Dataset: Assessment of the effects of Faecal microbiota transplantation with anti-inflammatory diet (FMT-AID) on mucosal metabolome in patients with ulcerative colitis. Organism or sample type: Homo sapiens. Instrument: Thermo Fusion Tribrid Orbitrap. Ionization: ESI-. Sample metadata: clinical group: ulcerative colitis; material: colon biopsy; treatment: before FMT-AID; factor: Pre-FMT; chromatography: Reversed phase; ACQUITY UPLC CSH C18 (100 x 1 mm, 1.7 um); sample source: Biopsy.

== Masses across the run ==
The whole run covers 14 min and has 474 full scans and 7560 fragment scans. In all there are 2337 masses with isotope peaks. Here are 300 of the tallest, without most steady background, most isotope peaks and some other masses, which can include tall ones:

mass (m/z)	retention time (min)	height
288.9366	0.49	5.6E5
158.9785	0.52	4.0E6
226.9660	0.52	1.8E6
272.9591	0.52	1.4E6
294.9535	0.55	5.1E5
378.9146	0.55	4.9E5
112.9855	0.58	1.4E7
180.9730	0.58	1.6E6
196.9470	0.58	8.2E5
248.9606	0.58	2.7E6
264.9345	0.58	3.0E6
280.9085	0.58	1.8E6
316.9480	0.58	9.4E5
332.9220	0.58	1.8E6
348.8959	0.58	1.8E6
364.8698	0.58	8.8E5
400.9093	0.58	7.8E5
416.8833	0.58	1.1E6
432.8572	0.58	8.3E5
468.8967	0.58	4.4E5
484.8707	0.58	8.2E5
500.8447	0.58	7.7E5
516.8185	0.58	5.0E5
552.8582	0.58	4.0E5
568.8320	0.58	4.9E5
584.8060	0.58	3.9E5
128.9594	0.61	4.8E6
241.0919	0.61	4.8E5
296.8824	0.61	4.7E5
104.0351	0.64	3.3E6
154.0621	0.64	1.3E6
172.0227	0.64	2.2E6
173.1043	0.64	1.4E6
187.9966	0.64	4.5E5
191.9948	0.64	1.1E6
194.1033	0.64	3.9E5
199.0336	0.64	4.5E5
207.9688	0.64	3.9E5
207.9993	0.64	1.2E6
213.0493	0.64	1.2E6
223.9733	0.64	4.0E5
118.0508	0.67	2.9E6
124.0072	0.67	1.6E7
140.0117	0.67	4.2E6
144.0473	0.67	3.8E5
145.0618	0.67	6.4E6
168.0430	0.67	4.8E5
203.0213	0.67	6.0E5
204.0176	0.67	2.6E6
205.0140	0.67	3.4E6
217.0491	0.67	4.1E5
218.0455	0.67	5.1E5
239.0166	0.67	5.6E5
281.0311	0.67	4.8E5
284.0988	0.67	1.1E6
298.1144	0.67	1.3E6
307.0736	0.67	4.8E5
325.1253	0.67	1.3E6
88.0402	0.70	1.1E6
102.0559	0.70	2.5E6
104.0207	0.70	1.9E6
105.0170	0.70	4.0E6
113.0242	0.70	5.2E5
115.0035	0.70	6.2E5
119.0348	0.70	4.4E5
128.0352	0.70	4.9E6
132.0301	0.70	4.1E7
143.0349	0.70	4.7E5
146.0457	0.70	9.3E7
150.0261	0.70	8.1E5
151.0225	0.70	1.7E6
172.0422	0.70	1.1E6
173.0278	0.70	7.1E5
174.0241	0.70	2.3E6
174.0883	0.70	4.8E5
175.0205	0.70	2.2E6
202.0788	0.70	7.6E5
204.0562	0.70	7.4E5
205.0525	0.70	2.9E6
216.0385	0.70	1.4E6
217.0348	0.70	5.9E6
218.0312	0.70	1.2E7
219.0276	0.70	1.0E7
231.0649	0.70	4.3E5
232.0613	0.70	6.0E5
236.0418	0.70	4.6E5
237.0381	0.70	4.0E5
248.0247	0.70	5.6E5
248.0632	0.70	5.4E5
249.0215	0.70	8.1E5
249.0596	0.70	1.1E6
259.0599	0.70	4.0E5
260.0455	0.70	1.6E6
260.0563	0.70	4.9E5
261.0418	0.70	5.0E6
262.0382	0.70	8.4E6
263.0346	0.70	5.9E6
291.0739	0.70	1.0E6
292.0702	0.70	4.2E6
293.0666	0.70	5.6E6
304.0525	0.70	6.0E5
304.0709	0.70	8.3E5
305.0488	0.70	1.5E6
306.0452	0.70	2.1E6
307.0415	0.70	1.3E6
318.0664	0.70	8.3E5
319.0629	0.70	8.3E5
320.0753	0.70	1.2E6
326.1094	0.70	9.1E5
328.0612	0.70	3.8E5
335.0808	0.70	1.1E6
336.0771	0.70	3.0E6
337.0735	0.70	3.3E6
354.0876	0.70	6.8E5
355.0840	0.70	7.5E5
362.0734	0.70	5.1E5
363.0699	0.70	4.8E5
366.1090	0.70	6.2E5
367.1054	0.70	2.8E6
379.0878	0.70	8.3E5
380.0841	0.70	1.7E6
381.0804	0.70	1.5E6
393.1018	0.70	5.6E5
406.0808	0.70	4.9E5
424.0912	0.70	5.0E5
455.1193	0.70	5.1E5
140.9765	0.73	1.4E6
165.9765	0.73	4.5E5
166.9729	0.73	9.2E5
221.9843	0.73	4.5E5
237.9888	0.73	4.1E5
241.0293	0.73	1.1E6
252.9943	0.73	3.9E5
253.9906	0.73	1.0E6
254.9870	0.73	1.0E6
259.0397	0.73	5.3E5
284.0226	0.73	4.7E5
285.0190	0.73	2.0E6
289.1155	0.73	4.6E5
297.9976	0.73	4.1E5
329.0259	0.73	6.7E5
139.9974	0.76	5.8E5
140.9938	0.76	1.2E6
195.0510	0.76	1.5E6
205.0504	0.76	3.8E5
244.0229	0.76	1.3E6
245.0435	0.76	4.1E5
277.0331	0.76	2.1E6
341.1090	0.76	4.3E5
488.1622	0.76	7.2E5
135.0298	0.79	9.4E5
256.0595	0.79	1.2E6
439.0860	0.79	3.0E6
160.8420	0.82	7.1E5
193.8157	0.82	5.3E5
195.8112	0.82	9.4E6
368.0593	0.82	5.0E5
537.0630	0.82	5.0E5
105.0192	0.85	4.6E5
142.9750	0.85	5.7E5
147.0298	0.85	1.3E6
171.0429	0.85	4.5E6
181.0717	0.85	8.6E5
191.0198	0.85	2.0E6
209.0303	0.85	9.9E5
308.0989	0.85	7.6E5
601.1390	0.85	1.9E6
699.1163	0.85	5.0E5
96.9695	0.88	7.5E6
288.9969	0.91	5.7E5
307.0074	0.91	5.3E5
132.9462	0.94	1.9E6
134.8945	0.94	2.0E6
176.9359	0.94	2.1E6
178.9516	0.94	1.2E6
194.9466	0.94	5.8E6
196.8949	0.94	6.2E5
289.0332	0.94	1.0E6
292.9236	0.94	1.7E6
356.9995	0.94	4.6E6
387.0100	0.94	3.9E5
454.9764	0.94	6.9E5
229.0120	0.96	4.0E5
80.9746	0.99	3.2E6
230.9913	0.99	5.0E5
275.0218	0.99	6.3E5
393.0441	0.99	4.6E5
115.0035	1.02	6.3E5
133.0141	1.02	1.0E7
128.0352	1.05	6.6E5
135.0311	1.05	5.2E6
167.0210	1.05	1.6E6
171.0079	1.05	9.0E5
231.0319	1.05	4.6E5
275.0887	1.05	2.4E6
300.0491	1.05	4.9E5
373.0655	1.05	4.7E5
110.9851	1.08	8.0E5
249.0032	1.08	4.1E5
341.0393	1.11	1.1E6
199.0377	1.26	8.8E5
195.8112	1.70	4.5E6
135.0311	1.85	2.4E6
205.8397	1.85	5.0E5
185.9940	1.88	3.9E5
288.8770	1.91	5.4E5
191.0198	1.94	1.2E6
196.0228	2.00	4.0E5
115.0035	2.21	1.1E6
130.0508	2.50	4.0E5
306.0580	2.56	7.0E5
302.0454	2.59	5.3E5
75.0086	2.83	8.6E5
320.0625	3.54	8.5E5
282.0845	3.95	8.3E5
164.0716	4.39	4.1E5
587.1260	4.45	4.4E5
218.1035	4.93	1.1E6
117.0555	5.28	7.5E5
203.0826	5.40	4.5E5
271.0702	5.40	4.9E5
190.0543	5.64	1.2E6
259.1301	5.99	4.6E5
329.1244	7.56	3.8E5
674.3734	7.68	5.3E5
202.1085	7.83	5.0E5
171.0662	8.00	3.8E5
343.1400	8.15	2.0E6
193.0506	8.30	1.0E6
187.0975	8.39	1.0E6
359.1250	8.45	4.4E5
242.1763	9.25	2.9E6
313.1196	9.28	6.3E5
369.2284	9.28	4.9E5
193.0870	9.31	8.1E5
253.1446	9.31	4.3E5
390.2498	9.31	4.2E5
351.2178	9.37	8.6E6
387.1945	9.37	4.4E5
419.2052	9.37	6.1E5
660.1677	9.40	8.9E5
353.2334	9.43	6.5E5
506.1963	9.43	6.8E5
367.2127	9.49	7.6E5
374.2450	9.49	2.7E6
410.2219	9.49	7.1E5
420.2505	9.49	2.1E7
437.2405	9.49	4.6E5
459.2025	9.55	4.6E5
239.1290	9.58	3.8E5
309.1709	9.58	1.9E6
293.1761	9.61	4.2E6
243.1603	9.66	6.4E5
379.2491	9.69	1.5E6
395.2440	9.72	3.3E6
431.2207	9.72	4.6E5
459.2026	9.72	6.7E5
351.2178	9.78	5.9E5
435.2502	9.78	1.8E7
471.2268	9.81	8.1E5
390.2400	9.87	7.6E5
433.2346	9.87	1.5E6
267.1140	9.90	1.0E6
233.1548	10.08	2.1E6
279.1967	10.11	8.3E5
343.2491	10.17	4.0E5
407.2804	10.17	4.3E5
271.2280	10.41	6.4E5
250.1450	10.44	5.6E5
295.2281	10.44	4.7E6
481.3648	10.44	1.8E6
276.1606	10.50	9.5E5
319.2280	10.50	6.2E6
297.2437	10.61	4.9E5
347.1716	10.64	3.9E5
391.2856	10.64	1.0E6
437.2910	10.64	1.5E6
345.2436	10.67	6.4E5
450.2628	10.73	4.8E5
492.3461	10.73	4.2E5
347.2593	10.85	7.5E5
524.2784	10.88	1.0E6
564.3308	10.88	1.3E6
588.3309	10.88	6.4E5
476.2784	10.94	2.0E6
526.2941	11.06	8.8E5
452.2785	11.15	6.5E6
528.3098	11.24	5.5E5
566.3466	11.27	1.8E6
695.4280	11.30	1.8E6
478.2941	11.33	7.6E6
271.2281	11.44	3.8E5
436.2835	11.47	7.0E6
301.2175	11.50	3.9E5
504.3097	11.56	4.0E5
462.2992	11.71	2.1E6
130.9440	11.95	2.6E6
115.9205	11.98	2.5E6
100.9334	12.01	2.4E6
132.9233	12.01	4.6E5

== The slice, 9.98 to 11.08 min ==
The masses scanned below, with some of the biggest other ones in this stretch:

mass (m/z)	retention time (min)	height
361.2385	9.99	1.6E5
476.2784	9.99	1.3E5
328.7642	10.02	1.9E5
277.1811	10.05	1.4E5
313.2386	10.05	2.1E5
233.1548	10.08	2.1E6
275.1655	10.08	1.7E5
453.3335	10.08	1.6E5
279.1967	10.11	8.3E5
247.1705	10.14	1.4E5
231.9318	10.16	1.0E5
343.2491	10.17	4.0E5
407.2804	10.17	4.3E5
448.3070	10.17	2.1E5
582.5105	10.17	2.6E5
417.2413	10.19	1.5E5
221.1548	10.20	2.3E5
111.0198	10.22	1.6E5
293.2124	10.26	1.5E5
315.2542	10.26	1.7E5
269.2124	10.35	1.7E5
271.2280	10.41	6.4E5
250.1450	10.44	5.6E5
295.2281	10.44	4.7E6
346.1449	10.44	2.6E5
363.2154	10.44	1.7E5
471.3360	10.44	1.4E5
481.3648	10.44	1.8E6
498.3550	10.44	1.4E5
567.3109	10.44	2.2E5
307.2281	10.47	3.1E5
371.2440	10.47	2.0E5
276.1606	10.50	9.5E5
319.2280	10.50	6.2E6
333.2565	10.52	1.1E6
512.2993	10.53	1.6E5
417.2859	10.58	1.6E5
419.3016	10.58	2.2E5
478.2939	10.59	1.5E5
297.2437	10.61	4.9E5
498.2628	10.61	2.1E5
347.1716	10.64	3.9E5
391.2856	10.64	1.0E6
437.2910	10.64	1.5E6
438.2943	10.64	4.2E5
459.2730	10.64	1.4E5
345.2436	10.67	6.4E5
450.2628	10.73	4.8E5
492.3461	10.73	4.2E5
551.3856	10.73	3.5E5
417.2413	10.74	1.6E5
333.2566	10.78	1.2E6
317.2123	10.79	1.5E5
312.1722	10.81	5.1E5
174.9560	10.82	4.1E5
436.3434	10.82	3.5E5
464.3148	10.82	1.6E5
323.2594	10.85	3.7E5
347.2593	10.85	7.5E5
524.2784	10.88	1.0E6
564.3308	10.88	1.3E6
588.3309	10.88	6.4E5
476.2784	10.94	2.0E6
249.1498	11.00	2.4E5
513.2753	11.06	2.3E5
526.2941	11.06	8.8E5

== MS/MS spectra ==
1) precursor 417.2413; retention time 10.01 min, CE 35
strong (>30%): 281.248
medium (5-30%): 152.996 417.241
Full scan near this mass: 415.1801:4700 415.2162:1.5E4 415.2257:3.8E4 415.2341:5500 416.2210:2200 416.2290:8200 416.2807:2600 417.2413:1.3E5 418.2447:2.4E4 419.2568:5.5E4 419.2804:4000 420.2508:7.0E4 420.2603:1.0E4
[M-H]- of C21H39O6P; a weak lead is CPA(18:1(9Z)/0:0), CCCCCCCCC=CCCCCCCCC(=O)OCC1COP(=O)(O)O1 or something close to it. Confidence 0.66. Likely class: Glycerophospholipids.
Peaks: 152.996 = C3H6O5P-; 281.248 = C18H33O2-; 417.241 = precursor

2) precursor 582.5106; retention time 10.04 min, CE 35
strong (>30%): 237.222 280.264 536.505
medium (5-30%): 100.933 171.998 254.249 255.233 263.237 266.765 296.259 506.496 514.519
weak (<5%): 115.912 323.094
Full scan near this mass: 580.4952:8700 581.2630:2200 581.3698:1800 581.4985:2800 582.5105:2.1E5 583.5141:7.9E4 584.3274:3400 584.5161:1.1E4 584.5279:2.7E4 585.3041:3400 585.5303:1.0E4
Ion formula C35H68NO5-; adduct and structure open. Confidence 1.00. Likely class: Sphingolipids.
Peaks: 237.222 = C16H29O-; 254.249 = C16H32NO-; 255.233 = C16H31O2-; 263.237 = C18H31O-; 280.264 = C18H34NO-; 296.259 = C18H34NO2-; 536.505 = C34H66NO3- (loss of CH2O2)

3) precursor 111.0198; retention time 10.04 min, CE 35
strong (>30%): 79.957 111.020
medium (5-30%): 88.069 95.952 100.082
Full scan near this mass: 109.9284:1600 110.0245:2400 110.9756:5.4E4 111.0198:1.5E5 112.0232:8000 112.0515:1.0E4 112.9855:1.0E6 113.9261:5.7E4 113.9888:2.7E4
Reads as inorganic or metal-containing ion. Confidence 0.65.

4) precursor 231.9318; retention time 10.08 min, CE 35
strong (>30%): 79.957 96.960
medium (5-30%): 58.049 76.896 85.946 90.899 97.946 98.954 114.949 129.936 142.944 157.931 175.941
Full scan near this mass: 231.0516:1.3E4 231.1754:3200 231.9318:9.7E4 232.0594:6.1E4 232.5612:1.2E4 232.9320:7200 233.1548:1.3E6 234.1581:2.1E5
Reads as inorganic or metal-containing ion. Confidence 0.80.

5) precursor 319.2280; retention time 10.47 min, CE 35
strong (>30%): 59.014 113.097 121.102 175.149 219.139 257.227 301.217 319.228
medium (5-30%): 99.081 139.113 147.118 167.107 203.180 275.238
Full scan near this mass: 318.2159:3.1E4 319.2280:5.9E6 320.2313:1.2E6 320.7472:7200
C20H32O3, seen as [M-H]-: FA 20:4;O. Class: fatty acid.
Peaks: 59.014 = C2H3O2-; 99.081 = C6H11O-; 113.097 = C7H13O-; 121.102 = C9H13-; 139.113 = C9H15O-; 147.118 = C11H15-; 167.107 = C10H15O2-; 175.149 = C13H19-; 203.180 = C15H23-; 219.139 = C14H19O2-; 257.227 = C19H29- (loss of CH2O3); 275.238 = C19H31O- (loss of CO2); 301.217 = C20H29O2- (loss of H2O); 319.228 = precursor

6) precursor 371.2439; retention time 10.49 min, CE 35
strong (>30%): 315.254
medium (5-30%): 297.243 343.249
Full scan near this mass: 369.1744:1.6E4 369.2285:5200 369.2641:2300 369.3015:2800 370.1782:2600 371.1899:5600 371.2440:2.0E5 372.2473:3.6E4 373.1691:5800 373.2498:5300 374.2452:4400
C20H35O6-; most likely C20H36O6 as [M-H]-. No structure assigned. Confidence 0.97.
Peaks: 297.243 = C18H33O3- (loss of C2H2O3); 315.254 = C18H35O4- (loss of C2O2); 343.249 = C19H35O5- (loss of CO)

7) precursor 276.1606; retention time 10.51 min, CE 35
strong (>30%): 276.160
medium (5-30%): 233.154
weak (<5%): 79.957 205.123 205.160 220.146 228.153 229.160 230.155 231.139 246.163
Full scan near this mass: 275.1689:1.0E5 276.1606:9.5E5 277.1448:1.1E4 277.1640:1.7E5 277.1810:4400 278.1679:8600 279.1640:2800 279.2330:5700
Ion formula C16H22NO3-; adduct and structure open. Confidence 1.00. Likely class: Benzene and substituted derivatives.
Peaks: 205.123 = C13H17O2- (loss of C3H5NO); 205.160 = C14H21O- (loss of C2HNO2); 220.146 = C14H20O2-•; 230.155 = C15H20NO- (loss of CH2O2); 231.139 = C15H19O2- (loss of CH3NO); 233.154 = C15H21O2- (loss of HNCO); 276.160 = precursor

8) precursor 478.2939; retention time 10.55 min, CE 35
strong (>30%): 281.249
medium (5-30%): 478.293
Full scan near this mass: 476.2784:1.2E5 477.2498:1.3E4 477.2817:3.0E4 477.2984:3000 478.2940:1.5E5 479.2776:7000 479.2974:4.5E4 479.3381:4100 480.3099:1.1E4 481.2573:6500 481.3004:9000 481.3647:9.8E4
[M-H]- of LPE 18:1, C23H46NO7P (rule-based lipid annotation).
Peaks: 281.249 = C18H33O2-; 478.293 = precursor

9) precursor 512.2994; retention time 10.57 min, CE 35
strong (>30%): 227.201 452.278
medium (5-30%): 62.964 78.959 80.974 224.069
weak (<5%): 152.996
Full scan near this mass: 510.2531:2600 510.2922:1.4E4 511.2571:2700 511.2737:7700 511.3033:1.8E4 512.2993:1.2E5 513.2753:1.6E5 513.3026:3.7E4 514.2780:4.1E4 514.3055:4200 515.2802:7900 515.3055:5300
Lipid: LPC 14:0 (C22H46NO7P, [M+HCOO]-).
Peaks: 78.959 = O3P-; 80.974 = H2O3P-; 152.996 = C3H6O5P-; 224.069 = C7H15NO5P-; 227.201 = C14H27O2-; 452.278 = C21H43NO7P- (loss of C2H4O2)

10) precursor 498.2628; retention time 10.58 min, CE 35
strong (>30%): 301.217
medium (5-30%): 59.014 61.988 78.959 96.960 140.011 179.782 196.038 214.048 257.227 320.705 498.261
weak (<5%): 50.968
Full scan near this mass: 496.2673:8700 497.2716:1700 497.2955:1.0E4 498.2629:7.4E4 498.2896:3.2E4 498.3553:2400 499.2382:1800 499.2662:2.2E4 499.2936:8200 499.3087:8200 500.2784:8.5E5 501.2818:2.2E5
Level 3: LPE 20:5 | C25H42NO7P | [M-H]-.
Peaks: 59.014 = C2H3O2-; 78.959 = O3P-; 140.011 = C2H7NO4P-; 196.038 = C5H11NO5P-; 214.048 = C5H13NO6P-; 257.227 = C19H29-; 301.217 = C20H29O2-; 498.261 = precursor

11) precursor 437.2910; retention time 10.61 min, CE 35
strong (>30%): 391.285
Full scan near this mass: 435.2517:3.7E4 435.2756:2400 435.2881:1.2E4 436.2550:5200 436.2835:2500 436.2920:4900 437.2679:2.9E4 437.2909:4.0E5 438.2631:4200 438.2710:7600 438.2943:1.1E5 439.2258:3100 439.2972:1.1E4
Ion formula C25H41O6-; adduct and structure open. Confidence 1.00. Likely class: Steroids and steroid derivatives.
Peaks: 391.285 = C24H39O4- (loss of CH2O2)

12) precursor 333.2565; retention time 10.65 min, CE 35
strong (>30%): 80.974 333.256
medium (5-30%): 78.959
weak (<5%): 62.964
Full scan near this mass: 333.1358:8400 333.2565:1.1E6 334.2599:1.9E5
C18H38O3P-; most likely C18H39O3P as [M-H]-. No structure assigned. Confidence 0.95.
Possible structures for C18H39O3P [M-H]- (probability): 0.29 CCCCCCCCCCCCCCCCCCO[PH](=O)O; 0.03 octadecan-3-yl dihydrogen phosphite, CCCCCCCCCCCCCCCC(CC)OP(O)O; 0.03 CC(C)CCCCCCCCCCCCCCCOP(O)O (in silico); 0.65 other
Peaks: 78.959 = O3P-; 80.974 = H2O3P-; 333.256 = precursor

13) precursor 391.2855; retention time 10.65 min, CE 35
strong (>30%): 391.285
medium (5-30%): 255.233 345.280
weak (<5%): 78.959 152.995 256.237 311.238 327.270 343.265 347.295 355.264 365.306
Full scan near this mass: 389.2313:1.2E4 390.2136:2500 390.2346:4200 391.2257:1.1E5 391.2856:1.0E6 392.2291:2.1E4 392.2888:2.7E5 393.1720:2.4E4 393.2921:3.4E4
Comes out with scan 11, and the two masses fit one molecule, C24H40O4, as [M+HCOO]- there and [M-H]- here. The ion is then C24H39O4-.
Peaks: 255.233 = C16H31O2-; 311.238 = C22H31O-; 327.270 = C23H35O- (loss of CH2O2 + H2O); 345.280 = C23H37O2- (loss of CH2O2); 347.295 = C23H39O2- (loss of CO2); 355.264 = C24H35O2- (loss of 2 H2O); 391.285 = precursor

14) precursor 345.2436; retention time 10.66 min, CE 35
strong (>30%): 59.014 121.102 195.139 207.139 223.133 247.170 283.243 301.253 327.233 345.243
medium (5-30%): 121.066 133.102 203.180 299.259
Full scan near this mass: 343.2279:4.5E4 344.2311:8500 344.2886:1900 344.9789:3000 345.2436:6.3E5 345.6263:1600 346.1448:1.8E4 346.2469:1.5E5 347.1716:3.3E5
[M-H]- of FA 22:5;O, C22H34O3. Confidence 0.95.
Peaks: 59.014 = C2H3O2-; 121.066 = C8H9O-; 121.102 = C9H13-; 133.102 = C10H13-; 195.139 = C12H19O2-; 203.180 = C15H23-; 207.139 = C13H19O2-; 223.133 = C13H19O3-; 247.170 = C16H23O2- (loss of C6H10O); 283.243 = C21H31- (loss of CH2O3); 301.253 = C21H33O- (loss of CO2); 327.233 = C22H31O2- (loss of H2O); 345.243 = precursor

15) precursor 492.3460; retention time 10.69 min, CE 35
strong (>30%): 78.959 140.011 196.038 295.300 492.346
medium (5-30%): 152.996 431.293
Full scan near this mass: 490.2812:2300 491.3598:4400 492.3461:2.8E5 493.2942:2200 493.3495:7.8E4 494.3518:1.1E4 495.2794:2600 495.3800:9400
Ion formula C25H51NO6P-; adduct and structure open. Confidence 1.00. Likely class: Glycerophospholipids.
Peaks: 78.959 = O3P-; 140.011 = C2H7NO4P-; 152.996 = C3H6O5P-; 196.038 = C5H11NO5P-; 295.300 = C20H39O-; 431.293 = C23H44O5P- (loss of C2H7NO); 492.346 = precursor

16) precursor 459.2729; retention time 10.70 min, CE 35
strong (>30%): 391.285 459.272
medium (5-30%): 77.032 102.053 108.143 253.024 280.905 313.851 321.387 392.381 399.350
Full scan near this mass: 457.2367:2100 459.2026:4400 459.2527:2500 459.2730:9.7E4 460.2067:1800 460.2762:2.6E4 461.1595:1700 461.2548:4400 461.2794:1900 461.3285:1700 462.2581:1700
Appears at about the same time as scan 11, and together they fit one molecule, C24H40O4, as [M+HCOO]- there and [M-H+HCOONa]- here. That would make the ion C25H40NaO6-.
Peaks: 391.285 = C24H39O4- (loss of CHNaO2); 459.272 = precursor

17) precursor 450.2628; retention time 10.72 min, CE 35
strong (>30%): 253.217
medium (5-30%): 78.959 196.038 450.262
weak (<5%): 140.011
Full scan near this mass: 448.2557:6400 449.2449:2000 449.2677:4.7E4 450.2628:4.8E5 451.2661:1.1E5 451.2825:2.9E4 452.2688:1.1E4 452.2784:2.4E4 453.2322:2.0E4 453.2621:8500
Fragments are those of a lysophosphatidylethanolamine. Mass fits LPE 16:1, C21H42NO7P, as [M-H]-.
Peaks: 78.959 = O3P-; 140.011 = C2H7NO4P-; 196.038 = C5H11NO5P-; 253.217 = C16H29O2-; 450.262 = precursor

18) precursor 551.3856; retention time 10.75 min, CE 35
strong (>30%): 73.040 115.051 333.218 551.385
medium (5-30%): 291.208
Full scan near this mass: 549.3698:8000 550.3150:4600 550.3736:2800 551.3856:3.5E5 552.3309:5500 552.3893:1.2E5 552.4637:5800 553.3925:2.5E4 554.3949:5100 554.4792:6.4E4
[M-H]- of Antioxidant 1024 (C34H52N2O4); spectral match. O=C(CCc1cc(C(C)(C)C)c(O)c(C(C)(C)C)c1)NNC(=O)CCc1cc(C(C)(C)C)c(O)c(C(C)(C)C)c1.
Peaks: 73.040 = C2H5N2O-; 115.051 = C4H7N2O2-; 291.208 = C17H27N2O2- (*NNC(=O)CCc1cc(C(C)(C)C)c(O)c(C(C)(C)C)c1); 333.218 = C19H29N2O3- (*CC(=O)NNC(=O)CCc1cc(C(C)(C)C)c(O)c(C(C)(C)C)c1); 551.385 = precursor

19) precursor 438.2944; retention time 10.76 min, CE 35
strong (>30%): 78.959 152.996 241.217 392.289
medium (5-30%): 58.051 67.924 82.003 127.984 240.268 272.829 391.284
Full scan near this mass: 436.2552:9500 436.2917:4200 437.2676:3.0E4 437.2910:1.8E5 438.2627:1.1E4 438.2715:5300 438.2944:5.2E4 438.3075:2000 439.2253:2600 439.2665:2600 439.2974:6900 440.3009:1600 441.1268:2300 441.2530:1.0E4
Ion formula C25H41O6-; adduct and structure open. What was isolated is the M+1 isotope of that ion.

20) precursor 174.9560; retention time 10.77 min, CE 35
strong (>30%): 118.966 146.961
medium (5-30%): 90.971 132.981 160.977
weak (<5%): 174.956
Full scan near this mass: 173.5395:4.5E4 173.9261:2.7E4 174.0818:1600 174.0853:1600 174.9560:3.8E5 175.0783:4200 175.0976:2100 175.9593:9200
Reads as calcium adduct ion (CaC3H3O6-). Confidence 0.89.

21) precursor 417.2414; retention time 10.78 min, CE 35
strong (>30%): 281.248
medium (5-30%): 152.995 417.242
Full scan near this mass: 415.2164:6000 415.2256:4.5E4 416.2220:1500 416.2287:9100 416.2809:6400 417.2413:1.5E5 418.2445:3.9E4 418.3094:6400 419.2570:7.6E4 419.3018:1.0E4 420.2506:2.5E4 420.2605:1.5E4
[M-H]- of C21H39O6P; a weak lead is CPA(18:1(9Z)/0:0), CCCCCCCCC=CCCCCCCCC(=O)OCC1COP(=O)(O)O1 or something close to it. Confidence 0.66. Likely class: Glycerophospholipids.
Peaks: 152.995 = C3H6O5P-; 281.248 = C18H33O2-; 417.242 = precursor

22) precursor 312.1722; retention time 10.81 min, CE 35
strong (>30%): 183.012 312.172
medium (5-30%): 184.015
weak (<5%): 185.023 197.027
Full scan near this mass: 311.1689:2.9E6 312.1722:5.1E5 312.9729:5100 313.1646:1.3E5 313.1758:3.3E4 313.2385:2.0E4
C17H27O3S-; most likely C17H28O3S as [M-H]-. No structure assigned. Confidence 0.93. Likely class: Benzene and substituted derivatives. What was isolated is the M+1 isotope of that ion.

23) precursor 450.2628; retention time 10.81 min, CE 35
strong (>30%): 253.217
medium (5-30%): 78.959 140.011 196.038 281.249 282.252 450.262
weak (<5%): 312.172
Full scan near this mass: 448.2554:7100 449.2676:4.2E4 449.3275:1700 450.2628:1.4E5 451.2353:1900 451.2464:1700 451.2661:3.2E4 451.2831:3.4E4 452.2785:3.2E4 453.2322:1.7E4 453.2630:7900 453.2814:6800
Fragments are those of a lysophosphatidylethanolamine. Mass fits LPE 16:1, C21H42NO7P, as [M-H]-.
Peaks: 78.959 = O3P-; 140.011 = C2H7NO4P-; 196.038 = C5H11NO5P-; 253.217 = C16H29O2-; 450.262 = precursor

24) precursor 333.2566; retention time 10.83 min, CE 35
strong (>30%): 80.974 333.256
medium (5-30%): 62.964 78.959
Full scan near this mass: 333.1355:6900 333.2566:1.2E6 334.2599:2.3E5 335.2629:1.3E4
C18H38O3P-; most likely C18H39O3P as [M-H]-. No structure assigned. Confidence 0.95.
Possible structures for C18H39O3P [M-H]- (probability): 0.29 CCCCCCCCCCCCCCCCCCO[PH](=O)O; 0.03 octadecan-3-yl dihydrogen phosphite, CCCCCCCCCCCCCCCC(CC)OP(O)O; 0.03 CC(C)CCCCCCCCCCCCCCCOP(O)O (in silico); 0.65 other
Peaks: 78.959 = O3P-; 80.974 = H2O3P-; 333.256 = precursor

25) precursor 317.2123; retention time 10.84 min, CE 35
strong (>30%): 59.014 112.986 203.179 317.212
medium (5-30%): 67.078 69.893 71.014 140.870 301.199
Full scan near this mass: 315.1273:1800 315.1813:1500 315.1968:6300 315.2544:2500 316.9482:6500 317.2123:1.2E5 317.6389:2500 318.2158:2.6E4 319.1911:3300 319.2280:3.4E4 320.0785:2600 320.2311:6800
C20H29O3-; most likely C20H30O3 as [M-H]-. No structure assigned. Confidence 0.92.
Peaks: 59.014 = C2H3O2-; 71.014 = C3H3O2-; 203.179 = C15H23-; 317.212 = precursor

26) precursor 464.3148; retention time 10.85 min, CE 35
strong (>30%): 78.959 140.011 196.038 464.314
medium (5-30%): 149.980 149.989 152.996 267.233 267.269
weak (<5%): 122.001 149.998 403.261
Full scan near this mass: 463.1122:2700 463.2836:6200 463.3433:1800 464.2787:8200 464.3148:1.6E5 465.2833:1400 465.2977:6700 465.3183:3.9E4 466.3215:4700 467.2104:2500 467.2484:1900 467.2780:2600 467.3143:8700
Ion formula C23H47NO6P-; adduct and structure open. Confidence 1.00. Likely class: Glycerophospholipids.
Peaks: 78.959 = O3P-; 122.001 = C2H5NO3P-; 140.011 = C2H7NO4P-; 152.996 = C3H6O5P-; 196.038 = C5H11NO5P-; 267.233 = C17H31O2-; 267.269 = C18H35O-; 403.261 = C21H40O5P- (loss of C2H7NO); 464.314 = precursor

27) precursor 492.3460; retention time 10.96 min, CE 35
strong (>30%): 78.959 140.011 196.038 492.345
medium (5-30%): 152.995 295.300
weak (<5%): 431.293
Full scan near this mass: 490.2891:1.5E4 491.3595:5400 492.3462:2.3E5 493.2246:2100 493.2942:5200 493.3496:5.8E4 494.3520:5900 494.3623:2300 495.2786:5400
Ion formula C25H51NO6P-; adduct and structure open. Confidence 1.00. Likely class: Glycerophospholipids.
Peaks: 78.959 = O3P-; 140.011 = C2H7NO4P-; 152.995 = C3H6O5P-; 196.038 = C5H11NO5P-; 295.300 = C20H39O-; 431.293 = C23H44O5P- (loss of C2H7NO); 492.345 = precursor

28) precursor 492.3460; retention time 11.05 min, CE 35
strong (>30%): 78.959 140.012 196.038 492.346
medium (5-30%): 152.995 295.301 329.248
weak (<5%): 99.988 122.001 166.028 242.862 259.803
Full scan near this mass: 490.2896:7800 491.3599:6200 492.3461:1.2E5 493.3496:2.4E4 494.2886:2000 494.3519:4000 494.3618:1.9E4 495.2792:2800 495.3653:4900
Ion formula C25H51NO6P-; adduct and structure open. Confidence 1.00. Likely class: Glycerophospholipids.
Peaks: 78.959 = O3P-; 122.001 = C2H5NO3P-; 140.012 = C2H7NO4P-; 152.995 = C3H6O5P-; 166.028 = C4H9NO4P-; 196.038 = C5H11NO5P-; 295.301 = C20H39O-; 329.248 = C22H33O2-; 492.346 = precursor

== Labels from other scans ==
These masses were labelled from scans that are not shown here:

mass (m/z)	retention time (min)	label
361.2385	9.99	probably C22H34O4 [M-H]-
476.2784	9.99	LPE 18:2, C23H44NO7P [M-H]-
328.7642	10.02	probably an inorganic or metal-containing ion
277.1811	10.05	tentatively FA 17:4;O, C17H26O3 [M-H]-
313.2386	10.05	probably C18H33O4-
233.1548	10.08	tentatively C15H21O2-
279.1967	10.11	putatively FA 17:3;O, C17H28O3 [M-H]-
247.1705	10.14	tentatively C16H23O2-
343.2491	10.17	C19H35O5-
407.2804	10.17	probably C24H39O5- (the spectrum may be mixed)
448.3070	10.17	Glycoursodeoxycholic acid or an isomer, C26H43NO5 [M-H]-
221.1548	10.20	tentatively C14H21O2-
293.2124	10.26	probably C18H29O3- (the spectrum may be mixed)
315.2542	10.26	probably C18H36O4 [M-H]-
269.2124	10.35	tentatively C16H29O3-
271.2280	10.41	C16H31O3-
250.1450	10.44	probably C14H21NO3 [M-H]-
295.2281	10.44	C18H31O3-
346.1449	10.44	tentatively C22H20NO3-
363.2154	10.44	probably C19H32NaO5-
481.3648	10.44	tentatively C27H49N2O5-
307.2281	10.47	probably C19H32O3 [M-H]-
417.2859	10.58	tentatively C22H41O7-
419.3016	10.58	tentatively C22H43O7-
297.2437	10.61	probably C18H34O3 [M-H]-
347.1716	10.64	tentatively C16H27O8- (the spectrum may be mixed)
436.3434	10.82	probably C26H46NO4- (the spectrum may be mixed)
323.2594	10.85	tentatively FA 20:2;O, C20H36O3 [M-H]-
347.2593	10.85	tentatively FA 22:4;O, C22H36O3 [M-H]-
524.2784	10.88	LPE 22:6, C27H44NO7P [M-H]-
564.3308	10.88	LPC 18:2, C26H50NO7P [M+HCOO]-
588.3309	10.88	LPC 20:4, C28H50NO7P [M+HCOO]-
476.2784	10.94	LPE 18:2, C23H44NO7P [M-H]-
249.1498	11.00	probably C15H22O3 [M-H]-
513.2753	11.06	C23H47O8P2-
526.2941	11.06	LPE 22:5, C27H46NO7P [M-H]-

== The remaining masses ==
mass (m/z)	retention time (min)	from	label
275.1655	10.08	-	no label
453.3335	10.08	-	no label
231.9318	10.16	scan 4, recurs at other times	probably an inorganic or metal-containing ion (perhaps background, or a peak's tail)
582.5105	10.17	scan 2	C35H68NO5-
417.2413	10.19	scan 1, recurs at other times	tentatively CPA(18:1(9Z)/0:0) or an isomer, C21H39O6P [M-H]- (perhaps background, or a peak's tail)
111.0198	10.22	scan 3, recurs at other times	probably an inorganic or metal-containing ion (perhaps background, or a peak's tail)
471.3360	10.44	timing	probably [M+Cl]- of the molecule that gives 481.3648 (tentatively C26H48N2O3)
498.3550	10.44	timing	probably [M+NO3]- of the molecule that gives 481.3648 (tentatively C26H48N2O3)
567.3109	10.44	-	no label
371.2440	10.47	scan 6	probably C20H36O6 [M-H]-
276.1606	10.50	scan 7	C16H22NO3-
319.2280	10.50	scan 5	putatively FA 20:4;O, C20H32O3 [M-H]-
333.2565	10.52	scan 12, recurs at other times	probably C18H39O3P [M-H]- (perhaps background, or a peak's tail)
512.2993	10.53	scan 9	LPC 14:0, C22H46NO7P [M+HCOO]-
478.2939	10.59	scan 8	LPE 18:1, C23H46NO7P [M-H]-
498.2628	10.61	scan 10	LPE 20:5, C25H42NO7P [M-H]-
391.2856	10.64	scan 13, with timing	probably [M-H]- of the molecule that gives 437.2910 (C24H40O4)
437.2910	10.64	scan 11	C25H41O6-, which with 391.2856 and 459.2730 fits [M+HCOO]- of C24H40O4
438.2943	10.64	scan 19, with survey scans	probably an isotope peak of 437.2910
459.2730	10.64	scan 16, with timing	probably [M-H+HCOONa]- of the molecule that gives 437.2910 (C24H40O4)
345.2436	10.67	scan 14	FA 22:5;O, C22H34O3 [M-H]-
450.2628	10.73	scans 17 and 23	LPE 16:1, C21H42NO7P [M-H]-
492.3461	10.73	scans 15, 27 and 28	C25H51NO6P-
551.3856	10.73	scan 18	putatively Antioxidant 1024, C34H52N2O4 [M-H]-, usually a lab contaminant
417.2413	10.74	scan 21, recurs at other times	tentatively CPA(18:1(9Z)/0:0) or an isomer, C21H39O6P [M-H]- (perhaps background, or a peak's tail)
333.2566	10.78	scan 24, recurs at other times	probably C18H39O3P [M-H]- (perhaps background, or a peak's tail)
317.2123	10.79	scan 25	probably C20H30O3 [M-H]-
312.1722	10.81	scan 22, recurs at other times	perhaps an isotope peak of C17H27O3S- (perhaps background, or a peak's tail)
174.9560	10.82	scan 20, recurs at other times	probably a calcium adduct ion (perhaps background, or a peak's tail)
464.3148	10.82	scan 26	C23H47NO6P-

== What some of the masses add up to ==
- At 10.44 min, 3 masses probably come from one molecule, C26H48N2O3: 481.3648 [M+HCOO]-, 471.3360 [M+Cl]- and 498.3550 [M+NO3]-.
- At 10.64 min, 3 masses probably come from one molecule, C24H40O4: 437.2910 [M+HCOO]-, 391.2856 [M-H]- and 459.2730 [M-H+HCOONa]-.